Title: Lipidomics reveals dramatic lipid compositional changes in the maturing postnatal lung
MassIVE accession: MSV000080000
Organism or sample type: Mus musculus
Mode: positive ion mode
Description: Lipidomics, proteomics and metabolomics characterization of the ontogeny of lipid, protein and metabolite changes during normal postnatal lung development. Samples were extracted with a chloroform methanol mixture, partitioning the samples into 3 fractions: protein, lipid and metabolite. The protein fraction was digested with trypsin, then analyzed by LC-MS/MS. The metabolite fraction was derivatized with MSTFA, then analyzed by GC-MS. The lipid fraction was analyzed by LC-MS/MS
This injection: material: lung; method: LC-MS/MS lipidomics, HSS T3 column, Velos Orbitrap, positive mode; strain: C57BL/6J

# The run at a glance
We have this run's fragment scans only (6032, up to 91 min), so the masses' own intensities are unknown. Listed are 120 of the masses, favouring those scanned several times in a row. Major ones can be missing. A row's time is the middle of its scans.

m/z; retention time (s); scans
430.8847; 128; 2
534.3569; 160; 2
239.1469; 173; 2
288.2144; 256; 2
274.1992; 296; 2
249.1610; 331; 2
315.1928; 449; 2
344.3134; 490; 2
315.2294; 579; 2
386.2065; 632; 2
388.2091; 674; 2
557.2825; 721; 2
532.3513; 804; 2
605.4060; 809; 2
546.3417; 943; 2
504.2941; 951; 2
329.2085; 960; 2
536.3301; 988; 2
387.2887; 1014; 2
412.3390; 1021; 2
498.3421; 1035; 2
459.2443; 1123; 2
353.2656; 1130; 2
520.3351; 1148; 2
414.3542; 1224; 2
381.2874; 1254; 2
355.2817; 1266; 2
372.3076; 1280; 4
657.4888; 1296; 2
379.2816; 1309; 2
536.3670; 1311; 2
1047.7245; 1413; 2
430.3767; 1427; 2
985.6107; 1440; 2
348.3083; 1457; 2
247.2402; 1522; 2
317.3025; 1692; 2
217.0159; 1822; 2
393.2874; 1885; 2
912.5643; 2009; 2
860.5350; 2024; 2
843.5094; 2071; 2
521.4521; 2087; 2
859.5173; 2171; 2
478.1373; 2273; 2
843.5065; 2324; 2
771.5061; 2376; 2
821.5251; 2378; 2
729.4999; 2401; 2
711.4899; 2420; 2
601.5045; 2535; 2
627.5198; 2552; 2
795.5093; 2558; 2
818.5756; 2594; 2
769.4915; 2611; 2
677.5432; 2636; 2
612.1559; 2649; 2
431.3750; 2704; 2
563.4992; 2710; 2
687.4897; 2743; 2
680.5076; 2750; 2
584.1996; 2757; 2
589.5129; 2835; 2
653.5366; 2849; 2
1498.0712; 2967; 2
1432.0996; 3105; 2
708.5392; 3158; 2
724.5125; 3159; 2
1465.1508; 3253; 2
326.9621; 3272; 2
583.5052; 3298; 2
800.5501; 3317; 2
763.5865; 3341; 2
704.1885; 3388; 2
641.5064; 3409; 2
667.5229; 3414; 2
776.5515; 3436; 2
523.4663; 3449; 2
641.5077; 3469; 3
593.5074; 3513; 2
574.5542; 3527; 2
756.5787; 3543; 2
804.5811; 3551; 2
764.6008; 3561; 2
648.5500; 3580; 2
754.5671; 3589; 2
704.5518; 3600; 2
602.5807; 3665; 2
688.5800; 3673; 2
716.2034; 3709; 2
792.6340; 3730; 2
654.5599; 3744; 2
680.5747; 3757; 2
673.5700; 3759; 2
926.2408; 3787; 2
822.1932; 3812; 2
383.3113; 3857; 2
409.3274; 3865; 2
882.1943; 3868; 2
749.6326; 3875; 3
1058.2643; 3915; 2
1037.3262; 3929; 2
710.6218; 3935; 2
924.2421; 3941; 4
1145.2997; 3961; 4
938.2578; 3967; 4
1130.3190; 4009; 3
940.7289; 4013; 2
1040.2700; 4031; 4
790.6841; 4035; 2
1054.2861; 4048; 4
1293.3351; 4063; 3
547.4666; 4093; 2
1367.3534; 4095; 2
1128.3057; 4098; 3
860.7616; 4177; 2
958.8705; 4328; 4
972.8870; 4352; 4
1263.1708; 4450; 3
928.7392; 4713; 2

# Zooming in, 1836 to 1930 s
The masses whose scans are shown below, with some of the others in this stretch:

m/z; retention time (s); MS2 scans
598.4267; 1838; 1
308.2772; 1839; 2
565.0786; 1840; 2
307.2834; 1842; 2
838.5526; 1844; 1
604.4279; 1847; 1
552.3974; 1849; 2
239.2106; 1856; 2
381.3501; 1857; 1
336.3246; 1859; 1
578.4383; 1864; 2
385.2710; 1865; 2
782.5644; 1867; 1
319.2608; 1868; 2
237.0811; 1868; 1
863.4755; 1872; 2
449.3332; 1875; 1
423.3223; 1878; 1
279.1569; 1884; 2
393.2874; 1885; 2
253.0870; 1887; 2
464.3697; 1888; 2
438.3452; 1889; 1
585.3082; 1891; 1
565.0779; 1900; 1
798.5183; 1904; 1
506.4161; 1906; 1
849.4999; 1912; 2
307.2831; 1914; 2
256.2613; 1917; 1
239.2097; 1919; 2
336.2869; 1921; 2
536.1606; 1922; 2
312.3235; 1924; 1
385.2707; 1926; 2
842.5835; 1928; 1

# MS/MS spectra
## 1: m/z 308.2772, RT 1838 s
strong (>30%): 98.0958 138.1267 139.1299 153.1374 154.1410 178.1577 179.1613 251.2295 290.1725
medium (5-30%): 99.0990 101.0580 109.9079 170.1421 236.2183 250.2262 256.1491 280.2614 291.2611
Low-mass fragments fit 98.0958 C6H12N+. No formula scored well. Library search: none.

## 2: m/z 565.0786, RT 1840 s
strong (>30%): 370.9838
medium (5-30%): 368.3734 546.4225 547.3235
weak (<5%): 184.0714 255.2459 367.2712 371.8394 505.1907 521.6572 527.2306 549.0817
Tentative composition C16H27N2O16P2+.

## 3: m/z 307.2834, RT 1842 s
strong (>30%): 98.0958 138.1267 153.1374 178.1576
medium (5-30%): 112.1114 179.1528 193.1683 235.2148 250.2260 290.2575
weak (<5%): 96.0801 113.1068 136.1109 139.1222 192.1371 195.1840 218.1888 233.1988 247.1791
C18H35N4+; most likely C18H34N4 as [M+H]+. No structure assigned.
Peak assignments:
290.2575: C18H32N3+ loss of NH3
250.2260: C15H28N3+ loss of C3H7N
235.2148: C15H27N2+ loss of C3H8N2
218.1888: C15H24N+ loss of C3H11N3
193.1683: C12H21N2+ loss of C6H14N2
179.1528: C11H19N2+ loss of C7H16N2
178.1576: C12H20N+ loss of C6H15N3
153.1374: C9H17N2+ loss of C9H18N2
139.1222: C8H15N2+ loss of C10H20N2
138.1267: C9H16N+ loss of C9H19N3
112.1114: C7H14N+ loss of C11H21N3
98.0958: C6H12N+
Ranked candidates for C18H34N4 [M+H]+:
0.22 CC1(C)CC(=NN=C2CC(C)(C)NC(C)(C)C2)CC(C)(C)N1
0.09 CCC1CC(=NN=C2CC(C)(C)NC(C)(C)C2)CC(C)(C)N1
0.69 not listed

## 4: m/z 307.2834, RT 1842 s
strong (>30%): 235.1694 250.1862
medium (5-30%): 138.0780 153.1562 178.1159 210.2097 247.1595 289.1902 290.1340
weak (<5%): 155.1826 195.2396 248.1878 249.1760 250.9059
The ion is C18H35N4+. A better scan would help confirm this. Some main peaks are unassigned, so the spectrum may be mixed.

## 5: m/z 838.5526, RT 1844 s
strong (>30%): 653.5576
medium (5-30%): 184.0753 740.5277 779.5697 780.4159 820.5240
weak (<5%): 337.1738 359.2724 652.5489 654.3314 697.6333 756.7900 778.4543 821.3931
Tentative composition C46H81NO10P+. Class: Glycerophospholipids.
Peak assignments:
653.5576: C40H78O4P+ loss of C6H3NO6
652.5489: C39H74NO6+ loss of C7H7O4P
184.0753: C12H10NO+

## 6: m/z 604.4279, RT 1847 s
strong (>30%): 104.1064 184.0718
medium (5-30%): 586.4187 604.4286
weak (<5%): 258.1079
Level 3: LPC 24:2 | C32H62NO7P | [M+H]+.
Peak assignments:
604.4286: C32H63NO7P+ (precursor)
586.4187: C32H61NO6P+ loss of H2O
184.0718: C5H15NO4P+
104.1064: C5H14NO+

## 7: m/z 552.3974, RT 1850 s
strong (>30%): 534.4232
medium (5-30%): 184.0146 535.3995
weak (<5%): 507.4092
The ion is C28H59NO7P+. A better scan would help confirm this. Some main peaks are unassigned, so the spectrum may be mixed.

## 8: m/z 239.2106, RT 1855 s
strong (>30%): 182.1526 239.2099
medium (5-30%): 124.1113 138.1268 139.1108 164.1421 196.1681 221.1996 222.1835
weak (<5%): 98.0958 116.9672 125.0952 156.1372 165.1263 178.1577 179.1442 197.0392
C14H27N2O+; most likely C14H26N2O as [M+H]+. No structure assigned.
Peak assignments:
239.2099: C14H27N2O+ (precursor)
222.1835: C14H24NO+ loss of NH3
221.1996: C14H25N2+ loss of H2O
196.1681: C12H22NO+ loss of C2H5N
182.1526: C11H20NO+ loss of C3H7N
178.1577: C12H20N+ loss of C2H7NO
164.1421: C11H18N+ loss of C3H9NO
139.1108: C9H15O+ loss of C5H12N2
138.1268: C9H16N+ loss of C5H11NO
125.0952: C8H13O+ loss of C6H14N2
124.1113: C8H14N+ loss of C6H13NO
98.0958: C6H12N+ loss of C8H15NO

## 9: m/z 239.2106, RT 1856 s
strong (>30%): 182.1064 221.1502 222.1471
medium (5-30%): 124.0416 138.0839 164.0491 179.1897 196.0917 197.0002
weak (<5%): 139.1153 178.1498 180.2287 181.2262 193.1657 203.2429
The ion is C14H27N2O+. A better scan would help confirm this. Some main peaks are unassigned, so the spectrum may be mixed.

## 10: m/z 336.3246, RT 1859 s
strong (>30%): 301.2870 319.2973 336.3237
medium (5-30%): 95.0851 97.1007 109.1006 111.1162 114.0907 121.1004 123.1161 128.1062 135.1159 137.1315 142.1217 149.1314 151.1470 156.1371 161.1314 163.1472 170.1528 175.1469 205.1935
The ion is C22H42NO+.
Peak assignments:
336.3237: C22H42NO+ (precursor)
319.2973: C22H39O+ loss of NH3
301.2870: C22H37+ loss of H2O + NH3
205.1935: C15H25+ loss of C7H17NO
175.1469: C13H19+
170.1528: C10H20NO+ loss of C12H22
163.1472: C12H19+ loss of C10H23NO
161.1314: C12H17+
156.1371: C9H18NO+ loss of C13H24
151.1470: C11H19+ loss of C11H23NO
149.1314: C11H17+ loss of C11H25NO
142.1217: C8H16NO+ loss of C14H26
137.1315: C10H17+ loss of C12H25NO
135.1159: C10H15+
128.1062: C7H14NO+
123.1161: C9H15+
121.1004: C9H13+
114.0907: C6H12NO+
111.1162: C8H15+
109.1006: C8H13+
97.1007: C7H13+
95.0851: C7H11+

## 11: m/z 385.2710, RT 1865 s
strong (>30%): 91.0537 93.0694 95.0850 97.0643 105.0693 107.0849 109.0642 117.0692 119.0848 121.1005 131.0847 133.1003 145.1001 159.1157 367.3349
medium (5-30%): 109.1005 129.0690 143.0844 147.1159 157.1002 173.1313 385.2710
The ion is C25H37O3+.
Peak assignments:
385.2710: C25H37O3+ (precursor)
173.1313: C13H17+
159.1157: C12H15+
157.1002: C12H13+
147.1159: C11H15+
145.1001: C11H13+
143.0844: C11H11+
133.1003: C10H13+
131.0847: C10H11+
129.0690: C10H9+
121.1005: C9H13+
119.0848: C9H11+
117.0692: C9H9+
109.1005: C8H13+
109.0642: C7H9O+
107.0849: C8H11+
105.0693: C8H9+
97.0643: C6H9O+
95.0850: C7H11+
93.0694: C7H9+
91.0537: C7H7+

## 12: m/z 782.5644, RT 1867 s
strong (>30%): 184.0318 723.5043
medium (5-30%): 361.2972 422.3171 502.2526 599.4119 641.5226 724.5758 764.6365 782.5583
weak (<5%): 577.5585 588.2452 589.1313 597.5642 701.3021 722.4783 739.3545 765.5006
Tentative composition C44H81NO8P+. A better scan would help confirm this.

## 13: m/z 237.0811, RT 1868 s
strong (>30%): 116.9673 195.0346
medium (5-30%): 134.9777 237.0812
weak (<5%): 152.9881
Reads as inorganic or metal-containing ion.

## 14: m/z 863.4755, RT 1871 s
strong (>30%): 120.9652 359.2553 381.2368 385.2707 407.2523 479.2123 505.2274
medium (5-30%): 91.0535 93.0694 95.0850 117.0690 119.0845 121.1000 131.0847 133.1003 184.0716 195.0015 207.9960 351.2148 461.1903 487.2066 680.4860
Low-mass fragments fit 133.1003 C10H13+, 131.0847 C10H11+, 121.1000 C9H13+, 119.0845 C9H11+, 117.0690 C9H9+, 95.0850 C7H11+, 93.0694 C7H9+, 91.0535 C7H7+. No formula scored well. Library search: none.

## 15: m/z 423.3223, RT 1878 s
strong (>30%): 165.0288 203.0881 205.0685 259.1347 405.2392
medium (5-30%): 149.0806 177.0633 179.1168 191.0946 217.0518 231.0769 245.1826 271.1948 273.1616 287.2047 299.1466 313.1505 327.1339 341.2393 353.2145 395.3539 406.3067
The ion is C29H43O2+. A better scan would help confirm this. Some main peaks are unassigned, so the spectrum may be mixed.

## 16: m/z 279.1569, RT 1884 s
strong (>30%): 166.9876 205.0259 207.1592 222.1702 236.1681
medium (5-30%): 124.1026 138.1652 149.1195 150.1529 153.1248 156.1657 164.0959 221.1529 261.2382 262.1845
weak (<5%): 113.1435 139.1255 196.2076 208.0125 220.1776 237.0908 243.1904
Tentative composition C16H23O4+. A better scan would help confirm this. Some main peaks are unassigned, so the spectrum may be mixed.

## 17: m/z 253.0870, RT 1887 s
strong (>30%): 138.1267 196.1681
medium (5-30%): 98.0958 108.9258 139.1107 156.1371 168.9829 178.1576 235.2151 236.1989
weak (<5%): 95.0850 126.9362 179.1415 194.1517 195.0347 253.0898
Low-mass fragments fit 139.1107 C9H15O+. No formula scored well. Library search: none.

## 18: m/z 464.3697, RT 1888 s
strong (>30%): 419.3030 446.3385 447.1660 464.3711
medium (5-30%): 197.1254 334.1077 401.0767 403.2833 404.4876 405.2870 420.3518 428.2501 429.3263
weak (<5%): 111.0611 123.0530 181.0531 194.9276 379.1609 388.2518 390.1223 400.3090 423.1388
Tentative composition C28H50NO4+. A better scan would help confirm this.

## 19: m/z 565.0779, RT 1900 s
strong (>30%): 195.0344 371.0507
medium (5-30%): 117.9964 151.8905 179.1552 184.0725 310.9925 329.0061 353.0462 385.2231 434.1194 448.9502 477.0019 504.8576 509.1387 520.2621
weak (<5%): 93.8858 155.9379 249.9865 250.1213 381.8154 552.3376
Ranked ion formulas (unconfirmed): C16H27N2O16P2+ 0.64. The first would be C16H26N2O16P2 as [M+H]+. Under C16H27N2O16P2+: peaks explained: 448.9502 C10H11O16P2+, 371.0507 C15H16O9P+, 353.0462 C8H18O13P+, 249.9865 C3H10NO8P2+, 184.0725 C5H15NO4P+. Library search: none.

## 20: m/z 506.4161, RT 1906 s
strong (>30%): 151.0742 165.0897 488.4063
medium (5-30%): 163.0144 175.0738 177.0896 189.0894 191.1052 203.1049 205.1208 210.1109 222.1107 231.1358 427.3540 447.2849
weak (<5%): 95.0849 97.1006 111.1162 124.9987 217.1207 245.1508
Tentative composition C31H56NO4+.
Peak assignments:
488.4063: C31H54NO3+ loss of H2O
427.3540: C29H47O2+
231.1358: C15H19O2+
222.1107: C12H16NO3+
217.1207: C14H17O2+
210.1109: C11H16NO3+
205.1208: C13H17O2+
203.1049: C13H15O2+
191.1052: C12H15O2+
189.0894: C12H13O2+
177.0896: C11H13O2+
175.0738: C11H11O2+
165.0897: C10H13O2+
151.0742: C9H11O2+
111.1162: C8H15+
97.1006: C7H13+

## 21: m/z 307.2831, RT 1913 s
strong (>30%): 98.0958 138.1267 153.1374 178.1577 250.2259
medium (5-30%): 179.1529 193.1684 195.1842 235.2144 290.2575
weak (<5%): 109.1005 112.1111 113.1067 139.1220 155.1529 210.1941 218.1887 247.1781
C18H35N4+; most likely C18H34N4 as [M+H]+. No structure assigned.
Peak assignments:
290.2575: C18H32N3+ loss of NH3
250.2259: C15H28N3+ loss of C3H7N
235.2144: C15H27N2+ loss of C3H8N2
218.1887: C15H24N+ loss of C3H11N3
195.1842: C12H23N2+ loss of C6H12N2
193.1684: C12H21N2+ loss of C6H14N2
179.1529: C11H19N2+ loss of C7H16N2
178.1577: C12H20N+ loss of C6H15N3
153.1374: C9H17N2+ loss of C9H18N2
139.1220: C8H15N2+ loss of C10H20N2
138.1267: C9H16N+ loss of C9H19N3
112.1111: C7H14N+ loss of C11H21N3
98.0958: C6H12N+
Ranked candidates for C18H34N4 [M+H]+:
0.22 CC1(C)CC(=NN=C2CC(C)(C)NC(C)(C)C2)CC(C)(C)N1
0.09 CCC1CC(=NN=C2CC(C)(C)NC(C)(C)C2)CC(C)(C)N1
0.69 not listed

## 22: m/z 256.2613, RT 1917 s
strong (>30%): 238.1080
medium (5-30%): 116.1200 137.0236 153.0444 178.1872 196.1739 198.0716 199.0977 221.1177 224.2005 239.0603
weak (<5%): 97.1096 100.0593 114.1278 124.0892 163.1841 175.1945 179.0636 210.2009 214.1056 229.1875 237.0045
Tentative composition C16H34NO+. Some main peaks are unassigned, so the spectrum may be mixed.

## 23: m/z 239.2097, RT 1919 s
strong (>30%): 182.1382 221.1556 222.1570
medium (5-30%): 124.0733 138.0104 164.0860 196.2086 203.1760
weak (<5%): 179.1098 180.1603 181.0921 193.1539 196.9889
The ion is C14H27N2O+. A better scan would help confirm this. Some main peaks are unassigned, so the spectrum may be mixed.

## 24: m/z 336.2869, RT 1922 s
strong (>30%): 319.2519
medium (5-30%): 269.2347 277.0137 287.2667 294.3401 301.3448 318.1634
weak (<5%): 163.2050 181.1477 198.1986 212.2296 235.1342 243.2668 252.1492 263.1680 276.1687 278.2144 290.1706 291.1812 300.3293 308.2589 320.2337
Tentative composition C21H38NO2+.

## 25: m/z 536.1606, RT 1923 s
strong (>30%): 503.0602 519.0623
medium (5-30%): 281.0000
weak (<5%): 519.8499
Reads as siloxane background ion. A better scan would help confirm this.

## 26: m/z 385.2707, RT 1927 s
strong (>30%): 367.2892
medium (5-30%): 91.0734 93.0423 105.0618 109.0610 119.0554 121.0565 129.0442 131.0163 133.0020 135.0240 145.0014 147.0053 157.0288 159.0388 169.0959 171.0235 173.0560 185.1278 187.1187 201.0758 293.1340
The ion is C25H37O3+. A better scan would help confirm this. Some main peaks are unassigned, so the spectrum may be mixed.

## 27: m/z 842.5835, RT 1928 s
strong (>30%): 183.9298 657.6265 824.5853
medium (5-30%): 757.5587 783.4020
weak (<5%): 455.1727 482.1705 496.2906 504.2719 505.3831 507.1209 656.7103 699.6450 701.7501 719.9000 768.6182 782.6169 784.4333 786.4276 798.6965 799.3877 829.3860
Tentative composition C46H85NO10P+. A better scan would help confirm this. Some main peaks are unassigned, so the spectrum may be mixed.

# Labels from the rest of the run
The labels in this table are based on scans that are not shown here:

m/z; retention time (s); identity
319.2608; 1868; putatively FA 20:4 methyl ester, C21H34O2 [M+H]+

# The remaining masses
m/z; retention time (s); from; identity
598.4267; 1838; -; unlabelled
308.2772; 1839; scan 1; unlabelled
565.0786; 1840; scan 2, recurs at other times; tentatively C16H27N2O16P2+ (perhaps background, or a peak's tail)
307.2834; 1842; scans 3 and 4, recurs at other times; probably C18H34N4 [M+H]+ (perhaps background, or a peak's tail)
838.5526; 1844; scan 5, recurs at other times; tentatively C46H81NO10P+ (perhaps background, or a peak's tail)
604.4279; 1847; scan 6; LPC 24:2, C32H62NO7P [M+H]+
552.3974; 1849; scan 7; probably C28H59NO7P+ (the spectrum may be mixed)
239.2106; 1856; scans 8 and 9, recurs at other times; probably C14H26N2O [M+H]+ (perhaps background, or a peak's tail)
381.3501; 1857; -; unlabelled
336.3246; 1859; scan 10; C22H42NO+
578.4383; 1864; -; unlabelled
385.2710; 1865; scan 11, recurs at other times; C25H37O3+ (perhaps background, or a peak's tail)
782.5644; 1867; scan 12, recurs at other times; tentatively C44H81NO8P+ (perhaps background, or a peak's tail)
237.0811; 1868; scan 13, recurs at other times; probably an inorganic or metal-containing ion (perhaps background, or a peak's tail)
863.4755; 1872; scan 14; unlabelled
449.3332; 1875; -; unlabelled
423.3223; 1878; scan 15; probably C29H43O2+ (the spectrum may be mixed)
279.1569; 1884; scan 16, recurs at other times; tentatively C16H23O4+ (the spectrum may be mixed) (perhaps background, or a peak's tail)
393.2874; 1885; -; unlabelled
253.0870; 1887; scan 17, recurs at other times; unlabelled (perhaps background, or a peak's tail)
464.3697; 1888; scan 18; tentatively C28H50NO4+
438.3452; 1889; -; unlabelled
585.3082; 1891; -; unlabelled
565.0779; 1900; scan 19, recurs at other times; unlabelled (perhaps background, or a peak's tail)
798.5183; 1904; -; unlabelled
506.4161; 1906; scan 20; tentatively C31H56NO4+
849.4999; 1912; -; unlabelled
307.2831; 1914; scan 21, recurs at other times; probably C18H34N4 [M+H]+ (perhaps background, or a peak's tail)
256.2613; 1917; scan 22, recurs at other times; tentatively C16H34NO+ (the spectrum may be mixed) (perhaps background, or a peak's tail)
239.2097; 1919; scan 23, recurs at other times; probably C14H27N2O+ (the spectrum may be mixed) (perhaps background, or a peak's tail)
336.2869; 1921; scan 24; tentatively C21H38NO2+
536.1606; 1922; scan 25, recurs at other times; probably a siloxane background ion (perhaps background, or a peak's tail)
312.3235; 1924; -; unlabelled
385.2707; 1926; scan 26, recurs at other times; probably C25H37O3+ (the spectrum may be mixed) (perhaps background, or a peak's tail)
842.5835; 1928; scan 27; tentatively C46H85NO10P+ (the spectrum may be mixed)